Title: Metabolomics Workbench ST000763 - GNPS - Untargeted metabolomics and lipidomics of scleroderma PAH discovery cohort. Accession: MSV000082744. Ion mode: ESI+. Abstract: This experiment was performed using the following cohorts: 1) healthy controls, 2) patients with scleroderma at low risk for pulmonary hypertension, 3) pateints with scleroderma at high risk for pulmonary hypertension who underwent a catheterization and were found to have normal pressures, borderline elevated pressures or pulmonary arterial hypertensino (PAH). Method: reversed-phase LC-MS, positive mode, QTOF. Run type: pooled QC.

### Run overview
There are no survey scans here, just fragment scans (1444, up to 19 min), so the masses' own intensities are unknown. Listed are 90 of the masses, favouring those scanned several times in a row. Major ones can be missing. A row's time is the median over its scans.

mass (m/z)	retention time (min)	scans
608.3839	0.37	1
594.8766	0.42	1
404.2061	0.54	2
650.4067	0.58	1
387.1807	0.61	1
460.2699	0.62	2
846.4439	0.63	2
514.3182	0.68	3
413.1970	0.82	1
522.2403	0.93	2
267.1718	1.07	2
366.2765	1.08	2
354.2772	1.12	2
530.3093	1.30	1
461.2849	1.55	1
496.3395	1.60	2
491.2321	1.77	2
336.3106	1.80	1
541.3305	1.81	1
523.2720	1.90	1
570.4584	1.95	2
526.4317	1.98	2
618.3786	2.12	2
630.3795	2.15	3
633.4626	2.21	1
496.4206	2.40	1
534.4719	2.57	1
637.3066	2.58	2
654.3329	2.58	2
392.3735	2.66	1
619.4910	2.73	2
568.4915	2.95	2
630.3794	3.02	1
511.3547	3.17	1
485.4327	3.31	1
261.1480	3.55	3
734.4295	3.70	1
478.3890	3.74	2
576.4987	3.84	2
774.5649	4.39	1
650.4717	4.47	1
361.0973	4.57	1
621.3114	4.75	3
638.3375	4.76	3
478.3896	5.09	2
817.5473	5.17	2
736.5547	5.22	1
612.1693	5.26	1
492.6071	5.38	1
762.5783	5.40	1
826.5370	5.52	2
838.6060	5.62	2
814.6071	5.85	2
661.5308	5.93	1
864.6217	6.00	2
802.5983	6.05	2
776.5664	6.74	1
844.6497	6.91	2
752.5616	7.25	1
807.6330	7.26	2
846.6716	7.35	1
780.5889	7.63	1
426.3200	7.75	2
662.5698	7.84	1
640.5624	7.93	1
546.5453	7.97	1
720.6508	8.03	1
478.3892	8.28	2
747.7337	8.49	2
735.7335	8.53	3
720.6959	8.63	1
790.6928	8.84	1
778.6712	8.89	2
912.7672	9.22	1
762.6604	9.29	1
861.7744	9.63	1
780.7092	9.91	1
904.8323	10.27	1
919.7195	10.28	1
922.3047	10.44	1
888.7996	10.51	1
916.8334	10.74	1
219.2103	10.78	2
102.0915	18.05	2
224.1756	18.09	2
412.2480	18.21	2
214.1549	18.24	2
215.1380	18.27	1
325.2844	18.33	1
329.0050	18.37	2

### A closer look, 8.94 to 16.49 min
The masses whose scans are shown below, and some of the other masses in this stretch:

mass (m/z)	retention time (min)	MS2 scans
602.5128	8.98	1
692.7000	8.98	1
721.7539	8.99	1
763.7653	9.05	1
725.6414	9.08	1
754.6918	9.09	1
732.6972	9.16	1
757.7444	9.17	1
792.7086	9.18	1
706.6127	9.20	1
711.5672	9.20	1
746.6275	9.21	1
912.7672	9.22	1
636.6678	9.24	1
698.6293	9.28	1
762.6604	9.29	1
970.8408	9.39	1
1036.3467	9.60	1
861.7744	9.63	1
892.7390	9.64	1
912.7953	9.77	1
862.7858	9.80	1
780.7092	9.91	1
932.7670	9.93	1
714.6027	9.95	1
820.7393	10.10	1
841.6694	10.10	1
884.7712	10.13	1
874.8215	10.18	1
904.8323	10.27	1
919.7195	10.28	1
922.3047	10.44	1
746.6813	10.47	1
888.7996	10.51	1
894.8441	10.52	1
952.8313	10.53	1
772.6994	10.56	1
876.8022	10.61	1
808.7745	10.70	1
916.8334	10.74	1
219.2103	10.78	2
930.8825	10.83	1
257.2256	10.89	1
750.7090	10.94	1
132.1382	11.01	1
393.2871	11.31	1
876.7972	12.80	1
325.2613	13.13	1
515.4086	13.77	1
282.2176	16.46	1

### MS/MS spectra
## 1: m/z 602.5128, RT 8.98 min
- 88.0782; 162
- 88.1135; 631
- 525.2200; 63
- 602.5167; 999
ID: Tentative composition C38H68NO4+. This scan alone may not settle the call.

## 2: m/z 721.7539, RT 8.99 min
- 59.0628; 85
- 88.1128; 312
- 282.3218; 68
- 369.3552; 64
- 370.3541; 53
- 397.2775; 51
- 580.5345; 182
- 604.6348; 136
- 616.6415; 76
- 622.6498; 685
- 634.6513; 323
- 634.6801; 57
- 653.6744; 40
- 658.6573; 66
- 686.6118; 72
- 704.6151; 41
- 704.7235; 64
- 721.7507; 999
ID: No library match. Ranked ion formulas (unconfirmed): C47H97N2O2+, score 0.43. Fragments with one fitting formula: 88.1128 C5H14N+.

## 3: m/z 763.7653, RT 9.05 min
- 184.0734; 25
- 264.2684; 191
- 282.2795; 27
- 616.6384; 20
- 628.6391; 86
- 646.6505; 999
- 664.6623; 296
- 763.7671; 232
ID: Ion C49H99N2O3+, likely [M+NH4]+ of C49H95NO3; structure open. Confidence 0.75.

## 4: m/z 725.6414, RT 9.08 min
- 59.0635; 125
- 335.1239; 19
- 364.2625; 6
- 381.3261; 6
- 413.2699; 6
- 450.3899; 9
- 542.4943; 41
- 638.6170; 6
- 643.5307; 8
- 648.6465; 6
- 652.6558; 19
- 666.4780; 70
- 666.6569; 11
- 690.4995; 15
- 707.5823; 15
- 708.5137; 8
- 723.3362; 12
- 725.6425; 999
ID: Tentative composition C43H85N2O6+. Another ion of the same compound would help confirm this.

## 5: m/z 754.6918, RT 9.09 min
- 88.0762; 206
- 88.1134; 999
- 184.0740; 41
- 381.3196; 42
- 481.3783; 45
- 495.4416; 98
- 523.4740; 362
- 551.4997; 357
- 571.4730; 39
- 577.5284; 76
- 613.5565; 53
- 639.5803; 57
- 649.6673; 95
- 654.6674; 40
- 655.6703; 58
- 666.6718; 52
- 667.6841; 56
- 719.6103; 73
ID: Ion formula C46H92NO6+; adduct and structure open. This scan alone may not settle the call.

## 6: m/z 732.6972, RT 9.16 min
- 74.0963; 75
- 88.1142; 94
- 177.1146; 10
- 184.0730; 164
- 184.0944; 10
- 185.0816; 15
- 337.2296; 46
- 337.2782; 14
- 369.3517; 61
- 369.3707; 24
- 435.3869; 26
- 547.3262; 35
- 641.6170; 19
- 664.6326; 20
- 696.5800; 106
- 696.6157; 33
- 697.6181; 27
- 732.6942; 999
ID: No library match. No confident formula. Mass differences fit C5H8 to 664.6326. Fragments with one fitting formula: 74.0963 C4H12N+.

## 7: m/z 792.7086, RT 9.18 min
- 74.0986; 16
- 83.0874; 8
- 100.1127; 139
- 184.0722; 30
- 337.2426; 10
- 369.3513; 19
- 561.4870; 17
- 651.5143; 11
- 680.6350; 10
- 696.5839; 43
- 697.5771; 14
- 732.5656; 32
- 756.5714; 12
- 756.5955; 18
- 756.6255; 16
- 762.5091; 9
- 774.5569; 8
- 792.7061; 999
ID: Tentative composition C49H94NO6+. This scan alone may not settle the call. Confidence 0.78.

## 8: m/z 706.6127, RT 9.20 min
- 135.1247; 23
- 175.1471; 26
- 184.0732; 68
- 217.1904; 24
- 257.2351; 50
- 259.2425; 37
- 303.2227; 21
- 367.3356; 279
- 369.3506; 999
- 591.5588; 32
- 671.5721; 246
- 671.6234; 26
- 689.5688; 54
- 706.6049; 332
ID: Probably CE 20:4;O, C47H76O3, as [M+NH4]+. This scan alone may not settle the call. Confidence 0.73.

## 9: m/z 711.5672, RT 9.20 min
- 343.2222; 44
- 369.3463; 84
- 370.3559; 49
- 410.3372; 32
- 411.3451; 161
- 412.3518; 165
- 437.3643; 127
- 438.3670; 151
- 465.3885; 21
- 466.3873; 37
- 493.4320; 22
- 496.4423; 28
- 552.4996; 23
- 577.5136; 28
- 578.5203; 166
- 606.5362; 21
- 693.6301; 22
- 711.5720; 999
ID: Elutes with scan 8, and the two masses fit one molecule, C47H76O3, as [M+NH4]+ there and [M+Na]+ here. The ion is then C47H76NaO3+.

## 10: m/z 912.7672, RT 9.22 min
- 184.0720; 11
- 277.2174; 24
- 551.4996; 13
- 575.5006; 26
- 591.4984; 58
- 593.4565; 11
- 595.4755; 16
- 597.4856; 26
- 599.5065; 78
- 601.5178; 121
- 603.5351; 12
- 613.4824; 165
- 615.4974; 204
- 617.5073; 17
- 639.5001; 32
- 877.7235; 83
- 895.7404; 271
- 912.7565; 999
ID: Tentative composition C57H102NO7+.

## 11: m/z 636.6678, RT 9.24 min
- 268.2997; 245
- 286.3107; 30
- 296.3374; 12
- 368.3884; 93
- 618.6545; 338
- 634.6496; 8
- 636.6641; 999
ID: [M+H]+ of C42H85NO2; a weak lead is N-[(2S,3R)-3-hydroxyoctadecan-2-yl]tetracosanamide, CCCCCCCCCCCCCCCCCCCCCCCC(=O)NC(C)C(O)CCCCCCCCCCCCCCC or something close to it. Confidence 0.53.

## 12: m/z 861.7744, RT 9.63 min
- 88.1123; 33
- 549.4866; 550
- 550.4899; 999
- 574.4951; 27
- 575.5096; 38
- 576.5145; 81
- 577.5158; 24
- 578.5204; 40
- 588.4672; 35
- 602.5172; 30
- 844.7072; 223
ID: Tentative composition C54H102NO6+. The selected precursor is its M+1 isotope peak.

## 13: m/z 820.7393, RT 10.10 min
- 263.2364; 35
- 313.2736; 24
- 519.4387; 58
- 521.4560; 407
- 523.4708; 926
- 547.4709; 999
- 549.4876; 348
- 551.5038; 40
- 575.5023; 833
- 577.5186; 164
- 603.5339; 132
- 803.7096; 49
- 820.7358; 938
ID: Level 3: TG 48:2 | C51H94O6 | [M+NH4]+.

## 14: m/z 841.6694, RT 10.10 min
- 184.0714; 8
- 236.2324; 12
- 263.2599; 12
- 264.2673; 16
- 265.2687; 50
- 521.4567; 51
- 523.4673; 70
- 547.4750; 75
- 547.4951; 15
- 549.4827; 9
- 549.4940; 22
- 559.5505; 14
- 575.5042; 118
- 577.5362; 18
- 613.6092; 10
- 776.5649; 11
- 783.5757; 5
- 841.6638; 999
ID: Appears at about the same time as scan 13, and the two masses fit one molecule, C51H94O6, as [M+NH4]+ there and [M+K]+ here. So this ion is probably C51H94KO6+.

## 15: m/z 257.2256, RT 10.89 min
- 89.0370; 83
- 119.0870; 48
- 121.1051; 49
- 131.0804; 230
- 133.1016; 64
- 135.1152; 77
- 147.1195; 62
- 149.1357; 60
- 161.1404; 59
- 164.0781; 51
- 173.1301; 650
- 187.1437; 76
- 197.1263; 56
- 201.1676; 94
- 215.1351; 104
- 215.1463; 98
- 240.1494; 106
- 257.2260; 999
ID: Ion formula C19H29+; adduct and structure open. This scan alone may not settle the call.

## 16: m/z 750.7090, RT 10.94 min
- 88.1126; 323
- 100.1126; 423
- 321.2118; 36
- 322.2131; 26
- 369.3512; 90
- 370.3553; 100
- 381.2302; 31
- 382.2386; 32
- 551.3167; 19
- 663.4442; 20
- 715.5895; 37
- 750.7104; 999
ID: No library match. No confident formula. Fragments with one fitting formula: 100.1126 C6H14N+, 88.1126 C5H14N+.

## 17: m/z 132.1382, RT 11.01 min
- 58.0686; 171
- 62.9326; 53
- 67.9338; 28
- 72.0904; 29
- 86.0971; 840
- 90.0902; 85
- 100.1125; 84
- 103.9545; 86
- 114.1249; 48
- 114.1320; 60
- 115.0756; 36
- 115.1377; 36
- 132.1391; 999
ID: Tentative composition C7H18NO+. The call may need more than this one scan. Confidence 0.83.

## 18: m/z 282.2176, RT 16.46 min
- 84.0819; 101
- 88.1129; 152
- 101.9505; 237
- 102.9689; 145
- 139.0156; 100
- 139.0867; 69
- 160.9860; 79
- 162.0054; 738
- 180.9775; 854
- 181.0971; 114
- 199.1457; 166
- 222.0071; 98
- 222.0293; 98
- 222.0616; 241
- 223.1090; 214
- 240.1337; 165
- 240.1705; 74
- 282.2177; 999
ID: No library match. No confident formula. Fragments with one fitting formula: 139.0867 C7H11N2O+, 88.1129 C5H14N+.

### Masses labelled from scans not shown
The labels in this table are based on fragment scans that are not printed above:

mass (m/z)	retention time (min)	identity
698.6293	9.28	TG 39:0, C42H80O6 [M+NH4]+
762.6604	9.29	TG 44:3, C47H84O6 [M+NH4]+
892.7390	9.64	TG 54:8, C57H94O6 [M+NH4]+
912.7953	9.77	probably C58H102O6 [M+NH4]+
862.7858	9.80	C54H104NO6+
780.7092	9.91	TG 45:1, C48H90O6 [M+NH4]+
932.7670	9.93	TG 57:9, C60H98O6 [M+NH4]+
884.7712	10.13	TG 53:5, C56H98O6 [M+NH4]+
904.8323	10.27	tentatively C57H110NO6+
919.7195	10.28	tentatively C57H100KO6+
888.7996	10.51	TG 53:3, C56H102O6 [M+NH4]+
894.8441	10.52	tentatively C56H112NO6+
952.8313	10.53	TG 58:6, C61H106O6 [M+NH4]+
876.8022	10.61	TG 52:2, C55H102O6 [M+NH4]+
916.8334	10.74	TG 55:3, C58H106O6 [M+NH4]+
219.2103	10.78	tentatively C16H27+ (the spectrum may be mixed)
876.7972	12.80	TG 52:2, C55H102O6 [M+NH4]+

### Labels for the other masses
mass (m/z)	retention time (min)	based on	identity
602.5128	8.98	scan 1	tentatively C38H68NO4+
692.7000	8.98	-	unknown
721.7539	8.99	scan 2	unknown
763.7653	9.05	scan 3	probably C49H95NO3 [M+NH4]+
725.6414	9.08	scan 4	tentatively C43H85N2O6+
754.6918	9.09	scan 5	probably C46H92NO6+
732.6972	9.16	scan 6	unknown
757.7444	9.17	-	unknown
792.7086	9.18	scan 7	tentatively C49H94NO6+
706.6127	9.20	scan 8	likely CE 20:4;O, C47H76O3 [M+NH4]+
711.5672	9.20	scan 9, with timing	probably [M+Na]+ of the molecule that gives 706.6127 (likely CE 20:4;O)
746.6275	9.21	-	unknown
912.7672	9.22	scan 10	tentatively C57H102NO7+
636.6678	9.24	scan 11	tentatively N-[(2S,3R)-3-hydroxyoctadecan-2-yl]tetracosanamide or an isomer, C42H85NO2 [M+H]+
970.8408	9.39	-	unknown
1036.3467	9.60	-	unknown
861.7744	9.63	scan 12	perhaps an isotope peak of C54H102NO6+
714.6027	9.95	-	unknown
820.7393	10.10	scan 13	TG 48:2, C51H94O6 [M+NH4]+
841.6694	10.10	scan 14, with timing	probably [M+K]+ of the molecule that gives 820.7393 (TG 48:2)
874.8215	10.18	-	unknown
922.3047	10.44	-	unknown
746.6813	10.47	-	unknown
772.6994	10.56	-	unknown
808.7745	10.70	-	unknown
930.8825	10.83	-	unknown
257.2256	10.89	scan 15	probably C19H29+
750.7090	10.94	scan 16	unknown
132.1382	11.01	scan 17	tentatively C7H18NO+
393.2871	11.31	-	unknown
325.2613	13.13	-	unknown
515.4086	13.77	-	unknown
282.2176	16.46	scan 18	unknown

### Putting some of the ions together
- At 9.20 min, 2 masses probably come from one molecule, likely CE 20:4;O (C47H76O3): 706.6127 [M+NH4]+ and 711.5672 [M+Na]+.
- At 10.10 min, 2 masses probably come from one molecule, TG 48:2 (C51H94O6): 820.7393 [M+NH4]+ and 841.6694 [M+K]+.